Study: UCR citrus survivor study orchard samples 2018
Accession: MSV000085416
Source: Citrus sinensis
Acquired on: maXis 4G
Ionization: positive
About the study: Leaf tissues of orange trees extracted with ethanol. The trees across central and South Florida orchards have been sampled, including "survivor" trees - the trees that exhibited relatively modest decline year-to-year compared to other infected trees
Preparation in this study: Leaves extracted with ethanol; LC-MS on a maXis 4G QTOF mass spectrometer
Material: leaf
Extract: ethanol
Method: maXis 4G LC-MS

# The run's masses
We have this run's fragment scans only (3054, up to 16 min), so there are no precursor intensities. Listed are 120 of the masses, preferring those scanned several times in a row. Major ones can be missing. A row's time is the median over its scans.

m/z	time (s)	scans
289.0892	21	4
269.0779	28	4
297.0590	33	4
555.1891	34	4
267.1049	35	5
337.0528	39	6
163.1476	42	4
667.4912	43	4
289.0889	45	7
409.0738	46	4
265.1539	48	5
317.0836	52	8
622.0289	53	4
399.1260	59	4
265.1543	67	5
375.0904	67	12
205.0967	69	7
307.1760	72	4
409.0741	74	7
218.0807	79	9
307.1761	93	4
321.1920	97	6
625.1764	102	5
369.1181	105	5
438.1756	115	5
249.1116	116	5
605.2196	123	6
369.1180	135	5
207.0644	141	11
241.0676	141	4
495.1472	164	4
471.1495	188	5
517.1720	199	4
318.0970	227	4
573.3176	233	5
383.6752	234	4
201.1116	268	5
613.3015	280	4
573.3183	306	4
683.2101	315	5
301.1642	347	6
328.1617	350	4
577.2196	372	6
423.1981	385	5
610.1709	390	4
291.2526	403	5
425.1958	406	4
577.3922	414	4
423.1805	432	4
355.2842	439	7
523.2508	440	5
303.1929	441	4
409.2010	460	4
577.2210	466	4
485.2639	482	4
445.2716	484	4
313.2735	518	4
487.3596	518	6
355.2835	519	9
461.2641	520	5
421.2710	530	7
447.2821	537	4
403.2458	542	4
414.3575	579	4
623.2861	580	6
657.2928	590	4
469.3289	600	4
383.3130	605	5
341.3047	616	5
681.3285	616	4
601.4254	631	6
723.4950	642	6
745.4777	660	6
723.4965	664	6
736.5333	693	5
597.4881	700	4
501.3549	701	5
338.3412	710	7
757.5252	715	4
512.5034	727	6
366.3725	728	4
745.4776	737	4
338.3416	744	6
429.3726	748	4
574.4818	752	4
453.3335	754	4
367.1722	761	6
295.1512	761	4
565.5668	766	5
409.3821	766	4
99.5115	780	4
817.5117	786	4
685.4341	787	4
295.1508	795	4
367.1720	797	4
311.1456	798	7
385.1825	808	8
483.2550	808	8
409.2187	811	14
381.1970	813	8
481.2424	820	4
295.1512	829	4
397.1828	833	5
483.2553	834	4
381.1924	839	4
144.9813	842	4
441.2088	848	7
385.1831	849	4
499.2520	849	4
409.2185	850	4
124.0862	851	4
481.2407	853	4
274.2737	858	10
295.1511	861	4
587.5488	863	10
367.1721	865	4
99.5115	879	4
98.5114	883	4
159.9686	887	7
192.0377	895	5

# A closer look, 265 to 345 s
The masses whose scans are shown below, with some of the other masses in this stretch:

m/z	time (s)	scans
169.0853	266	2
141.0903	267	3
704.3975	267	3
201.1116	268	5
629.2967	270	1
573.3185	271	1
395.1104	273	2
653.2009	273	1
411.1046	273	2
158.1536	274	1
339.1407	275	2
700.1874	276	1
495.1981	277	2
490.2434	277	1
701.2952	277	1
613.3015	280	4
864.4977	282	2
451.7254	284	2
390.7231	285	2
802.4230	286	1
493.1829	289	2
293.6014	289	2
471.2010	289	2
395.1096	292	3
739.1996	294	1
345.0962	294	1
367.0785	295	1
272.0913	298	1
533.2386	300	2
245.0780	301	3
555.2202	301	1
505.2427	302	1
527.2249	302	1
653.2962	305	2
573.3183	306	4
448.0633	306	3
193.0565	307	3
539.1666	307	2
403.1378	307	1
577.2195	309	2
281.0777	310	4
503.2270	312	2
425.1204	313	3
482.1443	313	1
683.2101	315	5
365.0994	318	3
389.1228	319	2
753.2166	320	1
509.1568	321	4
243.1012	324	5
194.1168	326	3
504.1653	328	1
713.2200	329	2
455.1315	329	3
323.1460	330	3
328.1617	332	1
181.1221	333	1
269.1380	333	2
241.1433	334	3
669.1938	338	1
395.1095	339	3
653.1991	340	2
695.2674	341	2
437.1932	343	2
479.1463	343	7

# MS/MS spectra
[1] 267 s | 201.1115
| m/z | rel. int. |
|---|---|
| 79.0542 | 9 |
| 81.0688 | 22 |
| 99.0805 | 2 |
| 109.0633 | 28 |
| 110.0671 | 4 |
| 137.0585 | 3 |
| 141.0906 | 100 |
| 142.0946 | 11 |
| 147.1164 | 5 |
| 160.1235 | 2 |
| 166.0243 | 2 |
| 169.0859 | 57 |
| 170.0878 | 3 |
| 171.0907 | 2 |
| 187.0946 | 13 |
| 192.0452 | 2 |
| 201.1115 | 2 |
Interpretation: Ion C10H17O4+, likely [M+H]+ of C10H16O4; structure open.
Peak assignments: 201.1115 C10H17O4+ precursor | 169.0859 C9H13O3+ loss of CH4O | 141.0906 C8H13O2+ loss of C2H4O2 | 81.0688 C6H9+ loss of C4H8O4 | 79.0542 C6H7+ loss of C4H10O4
Structure candidates for C10H16O4 [M+H]+, most likely first: dimethyl cyclohexanedicarboxylate, COC(=O)C1CCC(C(=O)OC)CC1 (21%) | dimethyl cyclohexane-1,1-dicarboxylate, COC(=O)C1(C(=O)OC)CCCCC1 (8%) | dimethyl (1R,2R)-cyclohexane-1,2-dicarboxylate, COC(=O)C1CCCCC1C(=O)OC (4%) | dimethyl 3-methylcyclopentane-1,1-dicarboxylate, COC(=O)C1(C(=O)OC)CCC(C)C1 (4%) | none of these (63%)

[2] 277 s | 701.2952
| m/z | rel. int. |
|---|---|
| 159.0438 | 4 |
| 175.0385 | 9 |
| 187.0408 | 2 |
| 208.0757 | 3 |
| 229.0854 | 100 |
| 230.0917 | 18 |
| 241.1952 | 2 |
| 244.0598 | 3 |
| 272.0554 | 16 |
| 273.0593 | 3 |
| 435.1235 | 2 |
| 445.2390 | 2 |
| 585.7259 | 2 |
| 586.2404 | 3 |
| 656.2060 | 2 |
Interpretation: Ranked ion formulas (unconfirmed): C39H40F3N4O5+ 0.52. The first would be C39H39F3N4O5 as [M+H]+. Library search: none.

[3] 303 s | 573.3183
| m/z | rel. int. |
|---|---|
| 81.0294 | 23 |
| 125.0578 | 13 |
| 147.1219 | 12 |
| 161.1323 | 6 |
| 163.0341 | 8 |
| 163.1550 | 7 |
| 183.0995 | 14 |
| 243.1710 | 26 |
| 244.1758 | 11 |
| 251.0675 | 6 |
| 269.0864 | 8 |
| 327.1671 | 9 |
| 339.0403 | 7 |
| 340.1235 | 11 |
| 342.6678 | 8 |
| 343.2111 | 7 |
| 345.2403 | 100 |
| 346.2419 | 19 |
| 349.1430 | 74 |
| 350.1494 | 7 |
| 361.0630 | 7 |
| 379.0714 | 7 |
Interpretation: Small ions: 163.1550 C6H19N4O+, 161.1323 C12H17+. No formula scored well. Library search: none.

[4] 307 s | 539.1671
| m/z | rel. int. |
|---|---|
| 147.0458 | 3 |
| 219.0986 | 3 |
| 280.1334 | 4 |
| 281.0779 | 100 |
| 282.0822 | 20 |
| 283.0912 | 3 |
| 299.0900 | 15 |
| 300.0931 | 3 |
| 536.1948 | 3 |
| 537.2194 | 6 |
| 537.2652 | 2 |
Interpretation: Ion formula C30H28NaO8+; adduct and structure open. This scan alone may not settle the call.
Peak assignments: 299.0900 C17H15O5+ | 281.0779 C15H14NaO4+

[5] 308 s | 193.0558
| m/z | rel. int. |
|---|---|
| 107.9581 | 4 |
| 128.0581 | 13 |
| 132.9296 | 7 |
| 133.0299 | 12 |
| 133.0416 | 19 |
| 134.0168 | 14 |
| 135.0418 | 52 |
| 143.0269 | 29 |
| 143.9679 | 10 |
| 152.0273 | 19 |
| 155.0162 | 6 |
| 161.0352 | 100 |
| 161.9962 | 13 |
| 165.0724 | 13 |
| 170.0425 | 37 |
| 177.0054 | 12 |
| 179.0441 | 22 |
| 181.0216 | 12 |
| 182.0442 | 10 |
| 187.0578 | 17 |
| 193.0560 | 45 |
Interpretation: Likely calcium adduct ion: CaC6H17O2S+.

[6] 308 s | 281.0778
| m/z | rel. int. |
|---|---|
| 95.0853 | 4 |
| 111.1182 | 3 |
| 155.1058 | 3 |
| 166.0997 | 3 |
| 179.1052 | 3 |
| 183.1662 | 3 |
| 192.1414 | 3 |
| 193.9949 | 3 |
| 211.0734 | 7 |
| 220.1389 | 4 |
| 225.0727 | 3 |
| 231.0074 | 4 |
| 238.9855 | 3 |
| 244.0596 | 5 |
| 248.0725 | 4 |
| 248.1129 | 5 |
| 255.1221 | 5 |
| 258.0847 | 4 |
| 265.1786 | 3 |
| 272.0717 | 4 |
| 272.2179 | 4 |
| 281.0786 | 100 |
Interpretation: Ion formula probably C15H14NaO4+.

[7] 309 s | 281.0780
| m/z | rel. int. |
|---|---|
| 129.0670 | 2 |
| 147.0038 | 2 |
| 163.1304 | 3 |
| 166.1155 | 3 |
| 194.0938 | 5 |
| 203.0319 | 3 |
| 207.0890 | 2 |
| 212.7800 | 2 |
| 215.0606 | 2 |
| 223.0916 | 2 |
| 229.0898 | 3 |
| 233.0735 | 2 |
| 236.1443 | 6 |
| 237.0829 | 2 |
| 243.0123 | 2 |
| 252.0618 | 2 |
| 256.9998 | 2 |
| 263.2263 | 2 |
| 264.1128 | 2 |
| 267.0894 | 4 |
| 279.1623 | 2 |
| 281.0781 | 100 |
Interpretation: Ion formula probably C15H14NaO4+. This scan alone may not settle the call.

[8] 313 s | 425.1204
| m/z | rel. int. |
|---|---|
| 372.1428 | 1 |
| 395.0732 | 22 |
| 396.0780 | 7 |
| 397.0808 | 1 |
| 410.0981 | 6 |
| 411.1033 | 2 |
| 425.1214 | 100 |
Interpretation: [M+Na]+ of C21H22O8, probably Nobiletin, COc1ccc(-c2cc(=O)c3c(OC)c(OC)c(OC)c(OC)c3o2)cc1OC. Class: Flavonoids.
Peak assignments: 425.1214 C21H22NaO8+ precursor | 395.0732 C19H16NaO8+ loss of C2H6
Structure candidates for C21H22O8 [M+Na]+, most likely first: Nobiletin, COc1ccc(-c2cc(=O)c3c(OC)c(OC)c(OC)c(OC)c3o2)cc1OC (72%) | none of these (28%)

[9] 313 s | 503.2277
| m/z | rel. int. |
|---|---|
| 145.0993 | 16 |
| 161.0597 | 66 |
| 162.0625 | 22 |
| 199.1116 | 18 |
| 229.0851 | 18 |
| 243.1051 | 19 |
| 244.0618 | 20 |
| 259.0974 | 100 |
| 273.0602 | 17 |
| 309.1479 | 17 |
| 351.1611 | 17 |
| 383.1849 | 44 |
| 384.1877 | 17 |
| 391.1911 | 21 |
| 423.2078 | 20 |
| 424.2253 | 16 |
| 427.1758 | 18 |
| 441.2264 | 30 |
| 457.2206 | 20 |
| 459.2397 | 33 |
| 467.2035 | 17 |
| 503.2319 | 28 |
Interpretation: Ion formula probably C28H31N4O5+.
Peak assignments: 503.2319 C28H31N4O5+ precursor | 457.2206 C27H29N4O3+ loss of CH2O2 | 441.2264 C27H29N4O2+ loss of CH2O3 | 424.2253 C27H28N4O+• | 391.1911 C26H23N4+ | 351.1611 C25H21NO+• | 309.1479 C20H21O3+ loss of C8H10N4O2 | 273.0602 C12H9N4O4+ | 259.0974 C16H11N4+ | 229.0851 C14H13O3+ | 199.1116 C14H15O+ | 161.0597 C10H9O2+

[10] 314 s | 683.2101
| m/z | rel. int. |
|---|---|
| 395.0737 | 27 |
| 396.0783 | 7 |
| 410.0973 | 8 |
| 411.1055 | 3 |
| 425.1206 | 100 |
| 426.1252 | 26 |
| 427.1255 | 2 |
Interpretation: Ranked ion formulas (unconfirmed): C37H32N4NaO8+ 0.08. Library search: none.

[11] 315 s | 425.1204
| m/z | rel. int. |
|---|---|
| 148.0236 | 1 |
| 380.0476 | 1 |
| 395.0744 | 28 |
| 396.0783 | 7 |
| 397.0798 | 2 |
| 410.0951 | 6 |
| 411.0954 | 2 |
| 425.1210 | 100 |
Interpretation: Ion formula C21H22NaO8+; adduct and structure open. This scan alone may not settle the call.

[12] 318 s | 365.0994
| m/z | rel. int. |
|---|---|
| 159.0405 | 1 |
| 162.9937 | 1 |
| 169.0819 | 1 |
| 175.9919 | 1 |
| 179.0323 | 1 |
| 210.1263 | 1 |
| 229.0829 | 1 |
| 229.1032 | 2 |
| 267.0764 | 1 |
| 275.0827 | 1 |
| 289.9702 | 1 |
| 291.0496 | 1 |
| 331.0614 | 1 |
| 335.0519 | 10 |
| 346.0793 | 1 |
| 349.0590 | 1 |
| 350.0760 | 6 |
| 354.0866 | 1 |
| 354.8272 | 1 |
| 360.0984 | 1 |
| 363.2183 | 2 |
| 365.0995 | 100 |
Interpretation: Ion formula probably C19H18NaO6+.

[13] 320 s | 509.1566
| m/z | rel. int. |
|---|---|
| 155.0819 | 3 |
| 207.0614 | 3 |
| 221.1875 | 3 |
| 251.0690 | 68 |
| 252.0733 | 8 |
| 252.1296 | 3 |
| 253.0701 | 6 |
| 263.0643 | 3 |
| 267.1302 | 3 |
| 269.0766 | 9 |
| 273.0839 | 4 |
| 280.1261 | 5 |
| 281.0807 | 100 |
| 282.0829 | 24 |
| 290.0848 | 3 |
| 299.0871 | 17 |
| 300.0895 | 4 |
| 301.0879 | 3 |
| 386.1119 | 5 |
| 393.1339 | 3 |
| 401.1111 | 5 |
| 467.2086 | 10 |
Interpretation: Ion C29H26NaO7+, likely [M+Na]+ of C29H26O7; structure open. This scan alone may not settle the call.
Peak assignments: 299.0871 C15H16NaO5+ | 281.0807 C17H13O4+ | 269.0766 C14H14NaO4+ | 253.0701 C12H13O6+ | 251.0690 C16H11O3+

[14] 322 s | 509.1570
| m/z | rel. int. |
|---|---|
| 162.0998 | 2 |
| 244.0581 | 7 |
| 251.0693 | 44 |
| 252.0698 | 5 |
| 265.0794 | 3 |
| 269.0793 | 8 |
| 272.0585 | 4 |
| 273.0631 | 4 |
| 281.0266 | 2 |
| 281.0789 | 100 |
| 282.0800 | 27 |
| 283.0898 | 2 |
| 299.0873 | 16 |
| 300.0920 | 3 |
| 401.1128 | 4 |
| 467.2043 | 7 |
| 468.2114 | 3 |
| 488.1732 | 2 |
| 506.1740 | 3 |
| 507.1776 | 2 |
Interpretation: Ion C29H26NaO7+, likely [M+Na]+ of C29H26O7; structure open. This scan alone may not settle the call.
Peak assignments: 401.1128 C26H18NaO3+ loss of C3H8O4 | 299.0873 C15H16NaO5+ | 281.0789 C17H13O4+ | 269.0793 C16H13O4+ | 251.0693 C16H11O3+

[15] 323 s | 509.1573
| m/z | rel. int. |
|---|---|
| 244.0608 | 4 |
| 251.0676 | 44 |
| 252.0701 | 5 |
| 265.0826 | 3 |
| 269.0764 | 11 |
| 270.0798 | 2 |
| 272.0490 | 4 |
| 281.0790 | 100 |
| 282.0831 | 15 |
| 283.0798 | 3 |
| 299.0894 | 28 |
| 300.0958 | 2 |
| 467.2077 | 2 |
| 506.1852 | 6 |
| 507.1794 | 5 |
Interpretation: Ion C29H26NaO7+, likely [M+Na]+ of C29H26O7; structure open. This scan alone may not settle the call.
Peak assignments: 299.0894 C17H15O5+ | 281.0790 C17H13O4+ | 269.0764 C14H14NaO4+ | 251.0676 C14H12NaO3+

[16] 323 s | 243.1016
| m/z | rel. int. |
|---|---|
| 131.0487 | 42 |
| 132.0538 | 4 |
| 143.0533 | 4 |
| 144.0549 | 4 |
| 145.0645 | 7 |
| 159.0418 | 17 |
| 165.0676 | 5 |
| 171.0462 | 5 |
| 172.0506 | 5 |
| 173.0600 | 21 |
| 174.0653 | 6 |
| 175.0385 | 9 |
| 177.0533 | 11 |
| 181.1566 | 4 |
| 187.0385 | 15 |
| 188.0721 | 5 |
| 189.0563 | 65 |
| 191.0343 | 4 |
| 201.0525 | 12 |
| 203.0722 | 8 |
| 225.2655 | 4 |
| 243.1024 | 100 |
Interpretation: Losses from the precursor: C4H8 to 187.0385, C5H8 to 175.0385. No formula scored well. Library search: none.

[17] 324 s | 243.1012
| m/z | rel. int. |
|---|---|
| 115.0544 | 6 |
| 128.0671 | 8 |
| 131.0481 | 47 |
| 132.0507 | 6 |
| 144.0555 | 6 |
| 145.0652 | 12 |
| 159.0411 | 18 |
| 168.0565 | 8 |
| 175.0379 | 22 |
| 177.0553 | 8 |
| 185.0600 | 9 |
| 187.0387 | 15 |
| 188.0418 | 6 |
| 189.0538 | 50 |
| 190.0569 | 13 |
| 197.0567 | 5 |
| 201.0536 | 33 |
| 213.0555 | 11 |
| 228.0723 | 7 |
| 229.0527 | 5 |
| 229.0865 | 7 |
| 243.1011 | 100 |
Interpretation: Ion formula C15H15O3+; adduct and structure open. Class: Coumarins and derivatives. This scan alone may not settle the call.
Peak assignments: 243.1011 C15H15O3+ precursor | 201.0536 C12H9O3+ loss of C3H6 | 189.0538 C11H9O3+ loss of C4H6 | 187.0387 C11H7O3+ loss of C4H8 | 175.0379 C10H7O3+ loss of C5H8 | 168.0565 C12H8O+• | 145.0652 C10H9O+ loss of C5H6O2 | 144.0555 C10H8O+• | 131.0481 C9H7O+ loss of C6H8O2 | 115.0544 C9H7+ loss of C6H8O3
Structure candidates, most likely first: Auraptenol, C=C(C)C(O)Cc1c(OC)ccc2ccc(=O)oc12 as [M+H-H2O]+ (9%) | Meranzin, COc1ccc2ccc(=O)oc2c1CC(O)C(C)(C)O as [M+H-2H2O]+ (5%) | none of these (86%)

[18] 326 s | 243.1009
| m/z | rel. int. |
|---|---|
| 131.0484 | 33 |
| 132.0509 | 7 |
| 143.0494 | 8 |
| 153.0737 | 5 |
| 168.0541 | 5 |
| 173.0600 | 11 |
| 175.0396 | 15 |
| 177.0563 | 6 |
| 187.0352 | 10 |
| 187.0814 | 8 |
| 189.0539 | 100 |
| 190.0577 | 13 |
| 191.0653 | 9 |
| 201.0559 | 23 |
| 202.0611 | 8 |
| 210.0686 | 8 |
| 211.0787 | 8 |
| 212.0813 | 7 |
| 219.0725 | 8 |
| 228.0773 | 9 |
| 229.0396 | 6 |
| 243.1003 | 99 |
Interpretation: Ion formula C15H15O3+; adduct and structure open. This scan alone may not settle the call.
Peak assignments: 243.1003 C15H15O3+ precursor | 189.0539 C11H9O3+ loss of C4H6 | 173.0600 C11H9O2+ loss of C4H6O | 143.0494 C10H7O+ loss of C5H8O2 | 131.0484 C9H7O+ loss of C6H8O2

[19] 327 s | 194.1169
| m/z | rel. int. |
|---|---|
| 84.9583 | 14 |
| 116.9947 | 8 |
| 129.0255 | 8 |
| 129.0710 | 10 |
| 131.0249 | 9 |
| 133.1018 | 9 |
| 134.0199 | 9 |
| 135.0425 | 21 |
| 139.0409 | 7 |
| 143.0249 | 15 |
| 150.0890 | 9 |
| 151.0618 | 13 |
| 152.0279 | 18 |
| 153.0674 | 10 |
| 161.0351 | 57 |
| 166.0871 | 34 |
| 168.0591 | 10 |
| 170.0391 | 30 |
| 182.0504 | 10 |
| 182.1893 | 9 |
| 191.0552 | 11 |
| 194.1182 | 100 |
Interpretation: Ion formula C11H16NO2+; adduct and structure open. This scan alone may not settle the call. Much of the strong signal is not assigned to this ion.

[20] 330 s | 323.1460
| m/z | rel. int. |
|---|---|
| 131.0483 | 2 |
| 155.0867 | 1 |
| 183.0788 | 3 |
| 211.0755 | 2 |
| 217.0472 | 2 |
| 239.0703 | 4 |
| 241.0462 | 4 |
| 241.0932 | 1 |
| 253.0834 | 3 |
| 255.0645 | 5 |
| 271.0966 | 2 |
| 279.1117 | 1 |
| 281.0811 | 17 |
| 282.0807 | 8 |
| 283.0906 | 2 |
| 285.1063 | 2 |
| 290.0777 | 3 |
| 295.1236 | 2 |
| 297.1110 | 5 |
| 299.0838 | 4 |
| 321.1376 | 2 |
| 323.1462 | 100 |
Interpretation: Ion formula probably C15H24NaO6+. Another ion of the same compound would help confirm this.

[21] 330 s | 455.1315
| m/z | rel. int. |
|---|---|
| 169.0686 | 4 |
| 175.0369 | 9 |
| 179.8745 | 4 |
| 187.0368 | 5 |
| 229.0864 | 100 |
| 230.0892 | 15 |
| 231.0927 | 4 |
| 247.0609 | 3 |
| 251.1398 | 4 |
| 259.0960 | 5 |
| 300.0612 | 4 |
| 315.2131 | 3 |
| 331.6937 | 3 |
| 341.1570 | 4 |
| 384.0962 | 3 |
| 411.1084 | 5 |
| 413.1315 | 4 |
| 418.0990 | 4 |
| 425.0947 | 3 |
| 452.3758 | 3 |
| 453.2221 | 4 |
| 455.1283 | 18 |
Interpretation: Ion formula C22H24NaO9+; adduct and structure open. This scan alone may not settle the call.

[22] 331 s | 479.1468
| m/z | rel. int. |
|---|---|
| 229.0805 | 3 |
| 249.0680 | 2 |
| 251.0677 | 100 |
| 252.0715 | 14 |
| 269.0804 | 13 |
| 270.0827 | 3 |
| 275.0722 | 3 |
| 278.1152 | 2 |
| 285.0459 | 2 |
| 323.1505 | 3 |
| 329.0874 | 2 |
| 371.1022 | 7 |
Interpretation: Ion formula C28H24NaO6+; adduct and structure open. This scan alone may not settle the call.
Peak assignments: 371.1022 C25H16NaO2+ loss of C3H8O4 | 269.0804 C16H13O4+ | 251.0677 C14H12NaO3+

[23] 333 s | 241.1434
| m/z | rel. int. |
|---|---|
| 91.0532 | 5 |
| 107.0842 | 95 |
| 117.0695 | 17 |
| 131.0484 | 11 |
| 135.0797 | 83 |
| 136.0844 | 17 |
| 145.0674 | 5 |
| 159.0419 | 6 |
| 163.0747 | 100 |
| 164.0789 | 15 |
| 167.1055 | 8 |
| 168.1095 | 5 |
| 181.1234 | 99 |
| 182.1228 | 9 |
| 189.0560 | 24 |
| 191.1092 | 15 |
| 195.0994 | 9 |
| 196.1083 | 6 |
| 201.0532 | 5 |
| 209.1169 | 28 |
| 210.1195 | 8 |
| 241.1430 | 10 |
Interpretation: Ion formula probably C13H21O4+. This scan alone may not settle the call.
Peak assignments: 241.1430 C13H21O4+ precursor | 209.1169 C12H17O3+ loss of CH4O | 167.1055 C10H15O2+ loss of C3H6O2 | 163.0747 C10H11O2+ | 135.0797 C9H11O+ loss of C4H10O3 | 131.0484 C9H7O+ | 117.0695 C9H9+ | 107.0842 C8H11+ loss of C5H10O4 | 91.0532 C7H7+ loss of C6H14O4

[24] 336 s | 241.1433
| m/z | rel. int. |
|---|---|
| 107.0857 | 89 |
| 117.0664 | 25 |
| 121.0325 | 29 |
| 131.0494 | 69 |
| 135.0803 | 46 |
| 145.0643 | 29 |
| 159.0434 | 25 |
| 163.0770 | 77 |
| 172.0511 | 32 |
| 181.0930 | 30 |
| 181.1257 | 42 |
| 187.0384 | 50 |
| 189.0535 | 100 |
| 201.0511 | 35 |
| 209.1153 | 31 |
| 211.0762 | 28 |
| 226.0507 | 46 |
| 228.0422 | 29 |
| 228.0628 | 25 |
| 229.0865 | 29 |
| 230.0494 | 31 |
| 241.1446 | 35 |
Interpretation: Ion formula probably C13H21O4+. This scan alone may not settle the call. Much of the strong signal is not assigned to this ion.

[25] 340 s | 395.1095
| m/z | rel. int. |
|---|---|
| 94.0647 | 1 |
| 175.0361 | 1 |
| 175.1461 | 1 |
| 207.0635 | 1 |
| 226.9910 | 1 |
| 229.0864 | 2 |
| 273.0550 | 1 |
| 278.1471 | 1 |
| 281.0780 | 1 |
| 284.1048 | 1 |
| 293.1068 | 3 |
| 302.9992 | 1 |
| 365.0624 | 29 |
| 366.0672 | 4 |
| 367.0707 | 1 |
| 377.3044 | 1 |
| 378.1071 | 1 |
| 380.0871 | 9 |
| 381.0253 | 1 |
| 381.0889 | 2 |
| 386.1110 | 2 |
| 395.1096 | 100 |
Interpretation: Ion C20H20NaO7+, likely [M+Na]+ of C20H20O7; structure open. This scan alone may not settle the call.
Peak assignments: 395.1096 C20H20NaO7+ precursor | 365.0624 C18H14NaO7+ loss of C2H6
Structure candidates for C20H20O7 [M+Na]+, most likely first: Quercetin Pentamethyl Ether, COc1cc(OC)c2c(=O)c(OC)c(-c3ccc(OC)c(OC)c3)oc2c1 (9%) | COc1cc(-c2cc(=O)c3c(OC)ccc(OC)c3o2)cc(OC)c1OC (4%) | Tangeritin, COc1ccc(-c2cc(=O)c3c(OC)c(OC)c(OC)c(OC)c3o2)cc1 (3%) | none of these (84%)

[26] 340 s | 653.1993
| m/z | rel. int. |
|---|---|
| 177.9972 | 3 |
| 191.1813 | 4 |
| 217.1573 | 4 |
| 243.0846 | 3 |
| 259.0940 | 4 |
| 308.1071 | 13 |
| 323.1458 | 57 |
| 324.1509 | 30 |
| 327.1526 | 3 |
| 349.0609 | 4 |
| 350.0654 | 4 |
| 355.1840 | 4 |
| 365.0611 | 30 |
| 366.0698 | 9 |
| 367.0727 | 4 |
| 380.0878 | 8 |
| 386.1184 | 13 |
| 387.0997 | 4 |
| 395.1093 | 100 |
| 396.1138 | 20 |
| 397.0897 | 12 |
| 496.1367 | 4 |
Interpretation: Ion formula probably C34H33N6O4S2+.
Peak assignments: 380.0878 C20H18N3OS2+

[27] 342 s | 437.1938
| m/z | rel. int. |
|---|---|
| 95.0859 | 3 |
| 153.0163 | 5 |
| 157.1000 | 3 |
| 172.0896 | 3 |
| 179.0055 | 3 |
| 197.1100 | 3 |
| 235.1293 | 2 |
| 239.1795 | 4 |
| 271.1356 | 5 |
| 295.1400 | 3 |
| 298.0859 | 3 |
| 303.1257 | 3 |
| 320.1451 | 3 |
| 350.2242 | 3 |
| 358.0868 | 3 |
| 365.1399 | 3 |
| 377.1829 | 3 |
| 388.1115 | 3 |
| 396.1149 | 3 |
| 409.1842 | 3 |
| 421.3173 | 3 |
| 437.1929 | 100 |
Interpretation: Ion formula probably C24H30NaO6+. This scan alone may not settle the call.

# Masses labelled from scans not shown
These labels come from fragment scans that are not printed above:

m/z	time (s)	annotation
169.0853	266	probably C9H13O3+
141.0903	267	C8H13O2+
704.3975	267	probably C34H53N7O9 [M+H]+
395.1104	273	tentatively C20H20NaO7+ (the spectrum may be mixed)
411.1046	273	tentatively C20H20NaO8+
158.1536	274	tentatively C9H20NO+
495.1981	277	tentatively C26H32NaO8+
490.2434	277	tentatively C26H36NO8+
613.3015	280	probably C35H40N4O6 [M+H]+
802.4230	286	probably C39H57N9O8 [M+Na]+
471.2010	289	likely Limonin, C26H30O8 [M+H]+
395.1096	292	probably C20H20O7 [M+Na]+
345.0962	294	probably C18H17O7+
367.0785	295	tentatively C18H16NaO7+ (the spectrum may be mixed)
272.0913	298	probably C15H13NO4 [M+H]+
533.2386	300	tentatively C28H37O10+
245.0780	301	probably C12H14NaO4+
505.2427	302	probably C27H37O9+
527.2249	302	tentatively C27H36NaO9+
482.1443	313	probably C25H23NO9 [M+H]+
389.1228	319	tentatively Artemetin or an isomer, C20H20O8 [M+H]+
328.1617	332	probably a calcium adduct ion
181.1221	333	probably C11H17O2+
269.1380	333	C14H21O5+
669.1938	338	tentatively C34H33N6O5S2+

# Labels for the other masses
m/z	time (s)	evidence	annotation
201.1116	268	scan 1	probably C10H16O4 [M+H]+
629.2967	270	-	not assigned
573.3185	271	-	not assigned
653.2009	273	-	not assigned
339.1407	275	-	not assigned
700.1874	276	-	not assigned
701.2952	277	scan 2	not assigned
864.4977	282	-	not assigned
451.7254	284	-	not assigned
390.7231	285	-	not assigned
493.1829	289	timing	probably [M+Na]+ of the molecule that gives 471.2010 (likely Limonin)
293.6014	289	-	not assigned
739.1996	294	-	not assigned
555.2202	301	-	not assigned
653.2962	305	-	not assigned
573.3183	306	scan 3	not assigned
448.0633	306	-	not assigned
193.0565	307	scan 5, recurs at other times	probably a calcium adduct ion (perhaps background, or a peak's tail)
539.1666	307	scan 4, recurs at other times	probably C30H28NaO8+ (perhaps background, or a peak's tail)
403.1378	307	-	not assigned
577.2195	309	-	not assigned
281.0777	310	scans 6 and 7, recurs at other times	tentatively C15H14NaO4+ (perhaps background, or a peak's tail)
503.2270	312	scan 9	tentatively C28H31N4O5+
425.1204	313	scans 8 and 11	likely Nobiletin, C21H22O8 [M+Na]+
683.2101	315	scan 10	not assigned
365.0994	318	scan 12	tentatively C19H18NaO6+
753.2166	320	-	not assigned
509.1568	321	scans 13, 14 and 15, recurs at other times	probably C29H26O7 [M+Na]+ (perhaps background, or a peak's tail)
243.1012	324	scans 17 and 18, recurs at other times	probably C15H15O3+ (perhaps background, or a peak's tail)
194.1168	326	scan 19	probably C11H16NO2+ (the spectrum may be mixed)
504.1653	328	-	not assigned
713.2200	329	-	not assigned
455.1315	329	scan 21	probably C22H24NaO9+
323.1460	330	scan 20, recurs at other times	tentatively C15H24NaO6+ (perhaps background, or a peak's tail)
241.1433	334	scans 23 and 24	tentatively C13H21O4+
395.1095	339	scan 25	probably C20H20O7 [M+Na]+
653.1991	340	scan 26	tentatively C34H33N6O4S2+
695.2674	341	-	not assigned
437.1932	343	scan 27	tentatively C24H30NaO6+
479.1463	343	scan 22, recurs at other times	probably C28H24NaO6+ (perhaps background, or a peak's tail)

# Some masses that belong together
- At 289 s, 2 masses probably come from one molecule, likely Limonin (C26H30O8): 471.2010 [M+H]+ and 493.1829 [M+Na]+.